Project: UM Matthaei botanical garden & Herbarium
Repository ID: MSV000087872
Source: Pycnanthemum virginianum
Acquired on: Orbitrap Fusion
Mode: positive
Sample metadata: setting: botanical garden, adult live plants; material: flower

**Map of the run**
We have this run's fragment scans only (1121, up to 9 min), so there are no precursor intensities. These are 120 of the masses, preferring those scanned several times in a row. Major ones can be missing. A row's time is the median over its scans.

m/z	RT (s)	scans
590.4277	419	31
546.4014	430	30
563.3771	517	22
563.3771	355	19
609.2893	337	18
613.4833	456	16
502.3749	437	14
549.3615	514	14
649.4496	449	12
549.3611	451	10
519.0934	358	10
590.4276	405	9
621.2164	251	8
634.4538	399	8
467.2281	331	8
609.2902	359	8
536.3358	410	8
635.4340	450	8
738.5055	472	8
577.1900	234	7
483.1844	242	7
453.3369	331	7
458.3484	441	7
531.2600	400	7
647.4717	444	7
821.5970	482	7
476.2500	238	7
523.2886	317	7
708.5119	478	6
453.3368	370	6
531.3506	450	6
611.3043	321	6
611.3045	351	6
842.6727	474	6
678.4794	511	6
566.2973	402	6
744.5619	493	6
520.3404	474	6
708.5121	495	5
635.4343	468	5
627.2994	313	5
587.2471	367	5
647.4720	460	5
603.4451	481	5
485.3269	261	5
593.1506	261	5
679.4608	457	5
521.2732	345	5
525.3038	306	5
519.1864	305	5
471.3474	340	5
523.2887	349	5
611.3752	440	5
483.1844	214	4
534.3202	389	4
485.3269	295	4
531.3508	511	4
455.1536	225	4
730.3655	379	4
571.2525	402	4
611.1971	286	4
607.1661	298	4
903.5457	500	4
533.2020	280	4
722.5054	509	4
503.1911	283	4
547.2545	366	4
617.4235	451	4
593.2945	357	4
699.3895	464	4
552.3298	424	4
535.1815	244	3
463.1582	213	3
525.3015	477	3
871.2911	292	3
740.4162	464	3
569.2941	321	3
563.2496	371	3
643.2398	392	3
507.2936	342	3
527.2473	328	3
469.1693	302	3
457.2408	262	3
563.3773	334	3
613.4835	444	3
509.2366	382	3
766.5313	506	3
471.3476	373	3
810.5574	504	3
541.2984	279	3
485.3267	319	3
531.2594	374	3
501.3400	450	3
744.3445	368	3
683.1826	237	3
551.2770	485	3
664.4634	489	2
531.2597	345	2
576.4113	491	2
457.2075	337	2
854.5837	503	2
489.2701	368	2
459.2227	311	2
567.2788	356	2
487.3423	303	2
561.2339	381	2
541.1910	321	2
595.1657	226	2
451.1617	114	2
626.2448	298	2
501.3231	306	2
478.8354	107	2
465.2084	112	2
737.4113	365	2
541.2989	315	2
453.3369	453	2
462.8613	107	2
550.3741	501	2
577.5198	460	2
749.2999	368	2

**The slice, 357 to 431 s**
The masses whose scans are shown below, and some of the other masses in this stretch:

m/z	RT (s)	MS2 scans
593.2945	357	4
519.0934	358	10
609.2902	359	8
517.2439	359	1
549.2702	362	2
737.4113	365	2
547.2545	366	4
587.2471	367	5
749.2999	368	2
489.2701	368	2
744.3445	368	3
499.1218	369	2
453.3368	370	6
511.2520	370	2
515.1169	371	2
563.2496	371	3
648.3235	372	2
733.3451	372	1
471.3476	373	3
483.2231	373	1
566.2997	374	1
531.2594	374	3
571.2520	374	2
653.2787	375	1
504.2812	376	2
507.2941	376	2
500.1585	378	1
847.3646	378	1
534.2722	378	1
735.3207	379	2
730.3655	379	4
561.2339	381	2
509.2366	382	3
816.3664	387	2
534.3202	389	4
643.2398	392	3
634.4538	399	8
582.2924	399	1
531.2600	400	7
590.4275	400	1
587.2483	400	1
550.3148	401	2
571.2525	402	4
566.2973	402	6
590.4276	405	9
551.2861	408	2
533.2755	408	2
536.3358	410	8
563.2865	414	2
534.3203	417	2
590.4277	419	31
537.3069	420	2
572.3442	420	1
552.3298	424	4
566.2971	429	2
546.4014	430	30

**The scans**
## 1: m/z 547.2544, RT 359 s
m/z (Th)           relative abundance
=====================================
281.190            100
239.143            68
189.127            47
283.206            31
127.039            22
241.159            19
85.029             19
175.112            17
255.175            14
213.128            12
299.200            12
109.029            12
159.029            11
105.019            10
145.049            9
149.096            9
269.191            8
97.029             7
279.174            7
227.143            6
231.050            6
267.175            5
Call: Composition C29H39O10+; not identified further.
Peak formulas, by exact mass: 283.206 C20H27O+ | 281.190 C20H25O+ | 279.174 C20H23O+ | 269.191 C19H25O+ | 267.175 C19H23O+ | 255.175 C18H23O+ | 241.159 C17H21O+ | 239.143 C17H19O+ | 231.050 C9H11O7+ | 227.143 C16H19O+ | 213.128 C15H17O+ | 189.127 C13H17O+ | 175.112 C12H15O+ | 159.029 C6H7O5+ | 149.096 C10H13O+ | 145.049 C6H9O4+ | 127.039 C6H7O3+ | 109.029 C6H5O2+ | 105.019 C3H5O4+ | 97.029 C5H5O2+ | 85.029 C4H5O2+

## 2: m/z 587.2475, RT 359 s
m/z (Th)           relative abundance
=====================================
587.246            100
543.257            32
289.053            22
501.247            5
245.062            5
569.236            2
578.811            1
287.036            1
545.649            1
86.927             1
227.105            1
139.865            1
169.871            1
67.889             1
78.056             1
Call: Likely formula C29H40O11 ([M+Na]+, ion C29H40NaO11+).
Peak formulas, by exact mass: 587.246 precursor | 569.236 C29H38NaO10+ loss of H2O | 543.257 C28H40NaO9+ loss of CO2 | 501.247 C26H38NaO8+ loss of C3H2O3 | 289.053 C9H14NaO9+

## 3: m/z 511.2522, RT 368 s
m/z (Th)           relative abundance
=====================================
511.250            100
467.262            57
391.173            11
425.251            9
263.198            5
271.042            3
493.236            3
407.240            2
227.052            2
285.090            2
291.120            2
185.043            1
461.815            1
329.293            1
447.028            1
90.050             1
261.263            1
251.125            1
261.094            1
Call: Likely formula C24H40O10 ([M+Na]+, ion C24H40NaO10+).
Structure candidates for C24H40O10 [M+Na]+, most likely first: CC(CCCC1(C)C2CCC1(C)C(O)C2)COC1OC(COC(=O)CC(=O)O)C(O)C(O)C1O 42% | something else 58%
Peak formulas, by exact mass: 511.250 precursor | 467.262 C23H40NaO8+ loss of CO2 | 425.251 C21H38NaO7+ loss of C3H2O3 | 391.173 C19H28NaO7+ | 263.198 C15H28NaO2+

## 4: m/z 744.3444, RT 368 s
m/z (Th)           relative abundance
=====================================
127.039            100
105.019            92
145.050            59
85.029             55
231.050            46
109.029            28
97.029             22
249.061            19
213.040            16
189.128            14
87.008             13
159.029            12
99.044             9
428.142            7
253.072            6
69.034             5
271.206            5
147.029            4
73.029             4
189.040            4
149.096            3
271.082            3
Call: Likely formula C35H50O16 ([M+NH4]+, ion C35H54NO16+). Class: Prenol lipids.
Peak formulas, by exact mass: 271.206 C19H27O+ | 249.061 C9H13O8+ | 231.050 C9H11O7+ | 213.040 C9H9O6+ | 189.128 C13H17O+ | 159.029 C6H7O5+ | 147.029 C5H7O5+ | 145.050 C6H9O4+ | 127.039 C6H7O3+ | 109.029 C6H5O2+ | 105.019 C3H5O4+ | 99.044 C5H7O2+ | 97.029 C5H5O2+ | 87.008 C3H3O3+ | 85.029 C4H5O2+ | 69.034 C4H5O+

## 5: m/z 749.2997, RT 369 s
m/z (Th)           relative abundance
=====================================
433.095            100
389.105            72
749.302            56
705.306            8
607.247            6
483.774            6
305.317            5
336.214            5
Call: Comes out with scan 4, and together they fit one molecule, C35H50O16, as [M+NH4]+ there and [M+Na]+ here. The ion is then C35H50NaO16+.
Peak formulas, by exact mass: 749.302 precursor | 433.095 C15H22NaO13+ | 389.105 C14H22NaO11+

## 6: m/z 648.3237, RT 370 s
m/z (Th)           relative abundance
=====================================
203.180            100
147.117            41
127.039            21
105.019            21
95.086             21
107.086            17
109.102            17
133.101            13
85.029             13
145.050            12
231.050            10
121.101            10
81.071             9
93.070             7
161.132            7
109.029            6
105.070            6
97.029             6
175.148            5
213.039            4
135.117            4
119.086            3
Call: Likely formula C30H46O14 ([M+NH4]+, ion C30H50NO14+).
Peak formulas, by exact mass: 231.050 C9H11O7+ | 213.039 C9H9O6+ | 203.180 C15H23+ | 175.148 C13H19+ | 161.132 C12H17+ | 147.117 C11H15+ | 145.050 C6H9O4+ | 135.117 C10H15+ | 133.101 C10H13+ | 127.039 C6H7O3+ | 121.101 C9H13+ | 109.102 C8H13+ | 109.029 C6H5O2+ | 107.086 C8H11+ | 105.070 C8H9+ | 105.019 C3H5O4+ | 97.029 C5H5O2+ | 95.086 C7H11+ | 93.070 C7H9+ | 85.029 C4H5O2+ | 81.071 C6H9+

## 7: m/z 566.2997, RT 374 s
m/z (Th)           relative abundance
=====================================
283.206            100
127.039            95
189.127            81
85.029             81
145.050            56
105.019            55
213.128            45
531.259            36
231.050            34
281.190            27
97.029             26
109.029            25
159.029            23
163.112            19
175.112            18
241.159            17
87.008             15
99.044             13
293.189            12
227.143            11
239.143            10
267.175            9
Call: Low-mass fragments fit 163.112 C11H15O+, 159.029 C6H7O5+, 145.050 C6H9O4+, 127.039 C6H7O3+, 109.029 C6H5O2+, 105.019 C3H5O4+, 99.044 C5H7O2+, 97.029 C5H5O2+, 87.008 C3H3O3+, 85.029 C4H5O2+. Ranked ion formulas (unconfirmed): C26H48NO10S+, score 0.20. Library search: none.

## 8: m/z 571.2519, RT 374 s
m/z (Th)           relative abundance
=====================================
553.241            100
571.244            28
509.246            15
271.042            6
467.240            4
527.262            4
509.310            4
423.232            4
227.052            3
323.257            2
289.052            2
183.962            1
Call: Likely formula C29H40O10 ([M+Na]+, ion C29H40NaO10+).
Peak formulas, by exact mass: 553.241 C29H38NaO9+ loss of H2O | 527.262 C28H40NaO8+ loss of CO2 | 467.240 C26H36NaO6+ | 271.042 C9H12NaO8+

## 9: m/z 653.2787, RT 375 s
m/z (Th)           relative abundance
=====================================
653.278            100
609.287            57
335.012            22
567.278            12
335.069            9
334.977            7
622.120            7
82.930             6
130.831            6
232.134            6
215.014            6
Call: Appears at about the same time as scan 6, and the two masses fit one molecule, C30H46O14, as [M+NH4]+ there and [M+Na]+ here. So this ion is probably C30H46NaO14+.
Peak formulas, by exact mass: 653.278 precursor | 609.287 C29H46NaO12+ loss of CO2 | 567.278 C27H44NaO11+ loss of C3H2O3

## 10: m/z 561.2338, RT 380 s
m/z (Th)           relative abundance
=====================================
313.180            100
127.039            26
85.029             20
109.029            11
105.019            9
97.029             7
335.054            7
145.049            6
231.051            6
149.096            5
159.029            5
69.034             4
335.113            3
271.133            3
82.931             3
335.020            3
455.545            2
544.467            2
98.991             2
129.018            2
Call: Ranked ion formulas (unconfirmed): C29H37O11+, score 0.76. Assuming C29H37O11+: assigned ions: 313.180 C20H25O3+, 231.051 C9H11O7+, 159.029 C6H7O5+, 149.096 C10H13O+, 145.049 C6H9O4+, 127.039 C6H7O3+, 109.029 C6H5O2+, 105.019 C3H5O4+, 97.029 C5H5O2+, 85.029 C4H5O2+, 69.034 C4H5O+. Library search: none.

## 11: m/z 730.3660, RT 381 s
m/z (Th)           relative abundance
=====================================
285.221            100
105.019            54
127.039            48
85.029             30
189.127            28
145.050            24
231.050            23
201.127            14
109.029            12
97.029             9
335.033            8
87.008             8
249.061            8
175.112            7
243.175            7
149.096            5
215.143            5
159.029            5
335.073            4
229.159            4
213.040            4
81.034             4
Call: Likely formula C35H52O15 ([M+NH4]+, ion C35H56NO15+). Class: Prenol lipids.
Peak formulas, by exact mass: 285.221 C20H29O+ | 249.061 C9H13O8+ | 243.175 C17H23O+ | 231.050 C9H11O7+ | 215.143 C15H19O+ | 201.127 C14H17O+ | 189.127 C13H17O+ | 175.112 C12H15O+ | 159.029 C6H7O5+ | 149.096 C10H13O+ | 145.050 C6H9O4+ | 127.039 C6H7O3+ | 109.029 C6H5O2+ | 105.019 C3H5O4+ | 97.029 C5H5O2+ | 87.008 C3H3O3+ | 85.029 C4H5O2+

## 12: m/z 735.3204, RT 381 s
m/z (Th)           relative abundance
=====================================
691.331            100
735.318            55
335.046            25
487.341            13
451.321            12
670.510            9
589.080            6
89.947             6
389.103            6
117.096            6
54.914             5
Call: Appears at about the same time as scan 11, and the two masses fit one molecule, C35H52O15, as [M+NH4]+ there and [M+Na]+ here. The ion is then C35H52NaO15+.
Peak formulas, by exact mass: 735.318 precursor | 691.331 C34H52NaO13+ loss of CO2 | 487.341 C28H48NaO5+ | 451.321 C30H43O3+ | 389.103 C23H17O6+ | 335.046 C8H15O14+

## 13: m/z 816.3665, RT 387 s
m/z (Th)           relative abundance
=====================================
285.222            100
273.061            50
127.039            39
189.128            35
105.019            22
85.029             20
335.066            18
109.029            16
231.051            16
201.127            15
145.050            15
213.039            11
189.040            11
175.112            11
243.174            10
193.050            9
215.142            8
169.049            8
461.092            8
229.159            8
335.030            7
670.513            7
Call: Likely formula C38H54O18 ([M+NH4]+, ion C38H58NO18+).
Peak formulas, by exact mass: 461.092 C18H21O14+ | 285.222 C20H29O+ | 273.061 C11H13O8+ | 243.174 C17H23O+ | 231.051 C9H11O7+ | 229.159 C16H21O+ | 215.142 C15H19O+ | 213.039 C9H9O6+ | 201.127 C14H17O+ | 193.050 C10H9O4+ | 189.128 C13H17O+ | 189.040 C7H9O6+ | 175.112 C12H15O+ | 169.049 C8H9O4+ | 145.050 C6H9O4+ | 127.039 C6H7O3+ | 109.029 C6H5O2+ | 105.019 C3H5O4+ | 85.029 C4H5O2+

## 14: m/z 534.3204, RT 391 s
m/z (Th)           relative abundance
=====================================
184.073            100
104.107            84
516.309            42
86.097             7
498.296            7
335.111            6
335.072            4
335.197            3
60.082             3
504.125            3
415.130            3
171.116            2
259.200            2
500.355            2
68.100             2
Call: Likely the lipid PC 18:2 (C26H48NO8P, [M+H]+).
Peak formulas, by exact mass: 516.309 C26H47NO7P+ loss of H2O | 184.073 C5H15NO4P+ | 104.107 C5H14NO+ | 86.097 C5H12N+

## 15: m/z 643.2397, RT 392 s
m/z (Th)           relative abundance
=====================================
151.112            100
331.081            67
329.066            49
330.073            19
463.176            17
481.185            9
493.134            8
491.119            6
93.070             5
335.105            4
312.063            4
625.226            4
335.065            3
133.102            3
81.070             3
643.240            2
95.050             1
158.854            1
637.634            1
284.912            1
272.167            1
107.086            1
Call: Tentative composition C33H39O13+.
Peak formulas, by exact mass: 643.240 precursor | 493.134 C23H25O12+ | 491.119 C23H23O12+ | 481.185 C27H29O8+ | 463.176 C27H27O7+ | 331.081 C17H15O7+ | 330.073 C17H14O7+• | 329.066 C17H13O7+ | 151.112 C10H15O+ | 93.070 C7H9+

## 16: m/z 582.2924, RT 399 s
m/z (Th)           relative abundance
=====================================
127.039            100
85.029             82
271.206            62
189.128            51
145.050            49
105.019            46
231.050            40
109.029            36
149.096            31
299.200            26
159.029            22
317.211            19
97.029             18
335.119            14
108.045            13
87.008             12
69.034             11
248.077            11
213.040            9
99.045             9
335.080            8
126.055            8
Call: Likely formula C29H40O11 ([M+NH4]+, ion C29H44NO11+).
Peak formulas, by exact mass: 317.211 C20H29O3+ | 271.206 C19H27O+ | 248.077 C9H14NO7+ | 231.050 C9H11O7+ | 213.040 C9H9O6+ | 189.128 C13H17O+ | 159.029 C6H7O5+ | 149.096 C10H13O+ | 145.050 C6H9O4+ | 127.039 C6H7O3+ | 109.029 C6H5O2+ | 105.019 C3H5O4+ | 99.045 C5H7O2+ | 97.029 C5H5O2+ | 87.008 C3H3O3+ | 85.029 C4H5O2+ | 69.034 C4H5O+

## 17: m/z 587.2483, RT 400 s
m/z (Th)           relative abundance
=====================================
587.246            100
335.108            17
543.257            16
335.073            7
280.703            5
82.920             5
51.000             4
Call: Appears at about the same time as scan 16, and together they fit one molecule, C29H40O11, as [M+NH4]+ there and [M+Na]+ here. Going by this scan only: Tentative composition C31H39O11+. This scan alone may not settle the call.

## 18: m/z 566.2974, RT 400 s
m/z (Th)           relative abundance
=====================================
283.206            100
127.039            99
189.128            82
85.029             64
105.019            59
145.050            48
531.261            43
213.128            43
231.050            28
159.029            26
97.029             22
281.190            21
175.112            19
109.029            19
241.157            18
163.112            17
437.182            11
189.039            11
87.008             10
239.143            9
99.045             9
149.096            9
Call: Likely formula C29H40O10 ([M+NH4]+, ion C29H44NO10+).
Peak formulas, by exact mass: 531.261 C29H39O9+ loss of H2O + NH3 | 437.182 C22H29O9+ | 283.206 C20H27O+ | 281.190 C20H25O+ | 239.143 C17H19O+ | 231.050 C9H11O7+ | 213.128 C15H17O+ | 189.128 C13H17O+ | 189.039 C7H9O6+ | 175.112 C12H15O+ | 163.112 C11H15O+ | 159.029 C6H7O5+ | 149.096 C10H13O+ | 145.050 C6H9O4+ | 127.039 C6H7O3+ | 109.029 C6H5O2+ | 105.019 C3H5O4+ | 99.045 C5H7O2+ | 97.029 C5H5O2+ | 87.008 C3H3O3+ | 85.029 C4H5O2+

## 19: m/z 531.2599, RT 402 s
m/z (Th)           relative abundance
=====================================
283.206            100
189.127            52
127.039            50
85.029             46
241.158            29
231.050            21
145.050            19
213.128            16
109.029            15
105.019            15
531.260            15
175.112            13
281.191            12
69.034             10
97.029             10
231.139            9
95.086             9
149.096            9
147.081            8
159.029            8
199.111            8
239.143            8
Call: Comes out with scan 18, and together they fit one molecule, C29H40O10, as [M+NH4]+ there and [M+H-H2O]+ here. From this scan alone: Ranked ion formulas (unconfirmed): C29H39O9+, score 0.67. Assuming C29H39O9+: fragments: 283.206 C20H27O+, 281.191 C20H25O+, 241.158 C17H21O+, 239.143 C17H19O+, 231.050 C9H11O7+, 213.128 C15H17O+, 199.111 C14H15O+, 189.127 C13H17O+, 175.112 C12H15O+, 159.029 C6H7O5+, 149.096 C10H13O+, 147.081 C10H11O+, 145.050 C6H9O4+, 127.039 C6H7O3+, 109.029 C6H5O2+, 105.019 C3H5O4+, 97.029 C5H5O2+, 95.086 C7H11+, 85.029 C4H5O2+, 69.034 C4H5O+. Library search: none.

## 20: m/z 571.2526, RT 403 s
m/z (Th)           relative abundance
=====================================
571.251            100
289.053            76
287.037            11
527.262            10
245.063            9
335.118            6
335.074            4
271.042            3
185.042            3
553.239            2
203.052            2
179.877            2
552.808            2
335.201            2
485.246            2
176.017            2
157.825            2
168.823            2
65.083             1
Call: Comes out with scan 18, and the two masses fit one molecule, C29H40O10, as [M+NH4]+ there and [M+Na]+ here. So this ion is probably C29H40NaO10+.
Peak formulas, by exact mass: 571.251 precursor | 527.262 C28H40NaO8+ loss of CO2 | 335.074 C14H16NaO8+ | 289.053 C9H14NaO9+ | 287.037 C9H12NaO9+ | 271.042 C9H12NaO8+ | 245.063 C8H14NaO7+

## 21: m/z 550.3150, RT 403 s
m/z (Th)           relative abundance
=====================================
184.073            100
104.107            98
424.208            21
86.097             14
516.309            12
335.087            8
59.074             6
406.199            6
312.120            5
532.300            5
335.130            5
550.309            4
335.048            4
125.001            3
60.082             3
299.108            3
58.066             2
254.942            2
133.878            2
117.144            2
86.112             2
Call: Tentatively the lipid LPC 18:3;O2 (C26H48NO9P, [M+H]+).
Peak formulas, by exact mass: 550.309 precursor | 406.199 C18H33NO7P+ | 184.073 C5H15NO4P+ | 104.107 C5H14NO+ | 86.097 C5H12N+

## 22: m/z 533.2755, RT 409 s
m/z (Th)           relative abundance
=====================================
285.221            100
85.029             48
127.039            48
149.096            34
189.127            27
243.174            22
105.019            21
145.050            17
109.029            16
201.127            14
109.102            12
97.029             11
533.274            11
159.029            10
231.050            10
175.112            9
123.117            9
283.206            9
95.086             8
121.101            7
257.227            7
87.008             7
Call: Likely formula C29H40O9 ([M+H]+, ion C29H41O9+). Class: Prenol lipids.
Peak formulas, by exact mass: 533.274 precursor | 285.221 C20H29O+ | 283.206 C20H27O+ | 257.227 C19H29+ | 243.174 C17H23O+ | 231.050 C9H11O7+ | 201.127 C14H17O+ | 189.127 C13H17O+ | 175.112 C12H15O+ | 159.029 C6H7O5+ | 149.096 C10H13O+ | 145.050 C6H9O4+ | 127.039 C6H7O3+ | 123.117 C9H15+ | 121.101 C9H13+ | 109.102 C8H13+ | 109.029 C6H5O2+ | 105.019 C3H5O4+ | 97.029 C5H5O2+ | 95.086 C7H11+ | 87.008 C3H3O3+ | 85.029 C4H5O2+

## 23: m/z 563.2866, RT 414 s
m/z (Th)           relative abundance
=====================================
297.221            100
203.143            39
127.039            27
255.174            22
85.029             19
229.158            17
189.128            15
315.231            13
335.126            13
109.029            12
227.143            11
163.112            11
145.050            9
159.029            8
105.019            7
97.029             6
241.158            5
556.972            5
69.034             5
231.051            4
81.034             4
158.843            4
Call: Tentative composition C30H43O10+.
Peak formulas, by exact mass: 315.231 C21H31O2+ | 297.221 C21H29O+ | 255.174 C18H23O+ | 229.158 C16H21O+ | 227.143 C16H19O+ | 203.143 C14H19O+ | 189.128 C13H17O+ | 163.112 C11H15O+ | 159.029 C6H7O5+ | 145.050 C6H9O4+ | 127.039 C6H7O3+ | 109.029 C6H5O2+ | 105.019 C3H5O4+ | 97.029 C5H5O2+ | 85.029 C4H5O2+ | 69.034 C4H5O+

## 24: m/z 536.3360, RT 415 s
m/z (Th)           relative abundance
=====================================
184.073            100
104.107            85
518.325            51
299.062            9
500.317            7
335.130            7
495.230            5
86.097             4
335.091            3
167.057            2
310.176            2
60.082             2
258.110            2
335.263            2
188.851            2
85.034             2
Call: Tentatively the lipid LPC 18:2;O (C26H50NO8P, [M+H]+).
Peak formulas, by exact mass: 518.325 C26H49NO7P+ loss of H2O | 184.073 C5H15NO4P+ | 104.107 C5H14NO+ | 86.097 C5H12N+

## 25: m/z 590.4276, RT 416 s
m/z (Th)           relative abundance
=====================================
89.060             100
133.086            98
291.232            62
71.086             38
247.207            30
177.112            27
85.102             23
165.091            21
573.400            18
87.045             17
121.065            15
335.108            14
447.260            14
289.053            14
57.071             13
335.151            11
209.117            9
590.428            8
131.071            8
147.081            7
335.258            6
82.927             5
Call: [M+NH4]+ of C31H56O9; a weak lead is CCCCCCCCCc1ccc(OCCOCCOCCOCCOCCOCCOCCOCCO)cc1 or something close to it. Class: Phenol ethers.
Structure candidates for C31H56O9 [M+NH4]+, most likely first: CCCCCCCCCc1ccc(OCCOCCOCCOCCOCCOCCOCCOCCO)cc1 42% | CCCCCCC(C)(C)c1ccc(OCCOCCOCCOCCOCCOCCOCCOCCO)cc1 7% | CCC(C)CCC(CC)c1ccc(OCCOCCOCCOCCOCCOCCOCCOCCO)cc1 3% | something else 48%
Peak formulas, by exact mass: 590.428 precursor | 573.400 C31H57O9+ loss of NH3 | 447.260 C22H39O9+ | 291.232 C19H31O2+ | 247.207 C17H27O+ | 209.117 C12H17O3+ | 165.091 C10H13O2+ | 147.081 C10H11O+ | 131.071 C6H11O3+ | 121.065 C8H9O+ | 87.045 C4H7O2+ | 85.102 C6H13+ | 71.086 C5H11+ | 57.071 C4H9+

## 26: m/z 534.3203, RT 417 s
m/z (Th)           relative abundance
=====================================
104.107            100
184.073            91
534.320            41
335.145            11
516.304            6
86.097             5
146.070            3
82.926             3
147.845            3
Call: Likely the lipid PC 18:2 (C26H48NO8P, [M+H]+).
Peak formulas, by exact mass: 534.320 precursor | 184.073 C5H15NO4P+ | 104.107 C5H14NO+ | 86.097 C5H12N+

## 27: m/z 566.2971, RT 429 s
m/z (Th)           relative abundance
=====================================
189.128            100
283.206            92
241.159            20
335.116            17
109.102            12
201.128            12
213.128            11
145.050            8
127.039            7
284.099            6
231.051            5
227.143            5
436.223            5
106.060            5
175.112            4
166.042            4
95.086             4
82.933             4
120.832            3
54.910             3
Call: Likely formula C29H40O10 ([M+NH4]+, ion C29H44NO10+).
Peak formulas, by exact mass: 283.206 C20H27O+ | 241.159 C17H21O+ | 231.051 C9H11O7+ | 227.143 C16H19O+ | 213.128 C15H17O+ | 201.128 C14H17O+ | 189.128 C13H17O+ | 175.112 C12H15O+ | 145.050 C6H9O4+ | 127.039 C6H7O3+ | 109.102 C8H13+ | 95.086 C7H11+

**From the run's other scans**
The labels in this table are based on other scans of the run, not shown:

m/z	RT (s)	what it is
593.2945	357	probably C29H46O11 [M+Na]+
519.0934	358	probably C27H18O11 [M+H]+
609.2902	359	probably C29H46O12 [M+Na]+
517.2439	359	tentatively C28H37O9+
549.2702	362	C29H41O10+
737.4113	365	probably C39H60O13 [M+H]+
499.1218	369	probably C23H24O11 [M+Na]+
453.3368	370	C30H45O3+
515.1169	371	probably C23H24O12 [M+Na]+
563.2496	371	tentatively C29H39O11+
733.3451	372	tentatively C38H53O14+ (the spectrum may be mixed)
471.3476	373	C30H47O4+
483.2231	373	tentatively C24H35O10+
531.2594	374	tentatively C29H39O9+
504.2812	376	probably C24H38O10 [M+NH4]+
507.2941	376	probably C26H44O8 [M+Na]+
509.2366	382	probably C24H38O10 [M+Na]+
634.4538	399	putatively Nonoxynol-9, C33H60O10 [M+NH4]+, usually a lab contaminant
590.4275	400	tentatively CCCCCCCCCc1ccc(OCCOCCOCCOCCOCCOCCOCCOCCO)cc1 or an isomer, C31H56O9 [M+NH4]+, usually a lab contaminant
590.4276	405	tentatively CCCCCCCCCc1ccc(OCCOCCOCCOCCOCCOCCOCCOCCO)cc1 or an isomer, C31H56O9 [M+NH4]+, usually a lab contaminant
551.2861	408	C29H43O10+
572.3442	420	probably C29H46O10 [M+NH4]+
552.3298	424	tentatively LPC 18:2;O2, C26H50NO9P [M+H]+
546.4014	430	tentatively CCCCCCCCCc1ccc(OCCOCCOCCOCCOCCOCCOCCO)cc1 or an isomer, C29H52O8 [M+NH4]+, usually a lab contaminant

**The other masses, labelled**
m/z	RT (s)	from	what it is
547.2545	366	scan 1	C29H39O10+
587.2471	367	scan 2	probably C29H40O11 [M+Na]+
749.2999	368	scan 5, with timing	probably [M+Na]+ of the molecule that gives 744.3445 (C35H50O16)
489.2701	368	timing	probably [M+H]+ of the molecule that gives 511.2520 (C24H40O10)
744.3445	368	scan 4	probably C35H50O16 [M+NH4]+
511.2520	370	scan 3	probably C24H40O10 [M+Na]+
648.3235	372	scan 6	probably C30H46O14 [M+NH4]+
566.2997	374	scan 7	no label
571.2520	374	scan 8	probably C29H40O10 [M+Na]+
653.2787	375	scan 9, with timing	probably [M+Na]+ of the molecule that gives 648.3235 (C30H46O14)
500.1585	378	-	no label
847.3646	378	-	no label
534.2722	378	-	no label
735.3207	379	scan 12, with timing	probably [M+Na]+ of the molecule that gives 730.3655 (C35H52O15)
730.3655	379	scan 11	probably C35H52O15 [M+NH4]+
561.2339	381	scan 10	no label
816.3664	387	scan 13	probably C38H54O18 [M+NH4]+
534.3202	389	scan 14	likely PC 18:2, C26H48NO8P [M+H]+
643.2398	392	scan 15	tentatively C33H39O13+
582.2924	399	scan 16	probably C29H40O11 [M+NH4]+
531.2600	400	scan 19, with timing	probably [M+H-H2O]+ of the molecule that gives 566.2973 (C29H40O10)
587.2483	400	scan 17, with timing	tentatively C31H39O11+, though it may just be [M+Na]+ of the molecule that gives 582.2924 (C29H40O11)
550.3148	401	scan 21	tentatively LPC 18:3;O2, C26H48NO9P [M+H]+
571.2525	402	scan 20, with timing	probably [M+Na]+ of the molecule that gives 566.2973 (C29H40O10)
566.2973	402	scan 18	probably C29H40O10 [M+NH4]+
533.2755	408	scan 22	probably C29H40O9 [M+H]+
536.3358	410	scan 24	tentatively LPC 18:2;O, C26H50NO8P [M+H]+
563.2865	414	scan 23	tentatively C30H43O10+
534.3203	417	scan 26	likely PC 18:2, C26H48NO8P [M+H]+
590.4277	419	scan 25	tentatively CCCCCCCCCc1ccc(OCCOCCOCCOCCOCCOCCOCCOCCO)cc1 or an isomer, C31H56O9 [M+NH4]+, usually a lab contaminant
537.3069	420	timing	probably [M+H-H2O]+ of the molecule that gives 572.3442 (C29H46O10)
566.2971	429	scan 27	probably C29H40O10 [M+NH4]+

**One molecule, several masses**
- At 368 s, 2 masses probably come from one molecule, C35H50O16: 744.3445 [M+NH4]+ and 749.2999 [M+Na]+.
- At 370 s, 2 masses probably come from one molecule, C24H40O10: 511.2520 [M+Na]+ and 489.2701 [M+H]+.
- At 372 s, 2 masses probably come from one molecule, C30H46O14: 648.3235 [M+NH4]+ and 653.2787 [M+Na]+.
- At 379 s, 2 masses probably come from one molecule, C35H52O15: 730.3655 [M+NH4]+ and 735.3207 [M+Na]+.
- At 402 s, 3 masses probably come from one molecule, C29H40O10: 566.2973 [M+NH4]+, 571.2525 [M+Na]+ and 531.2600 [M+H-H2O]+.
- At 420 s, 2 masses probably come from one molecule, C29H46O10: 572.3442 [M+NH4]+ and 537.3069 [M+H-H2O]+.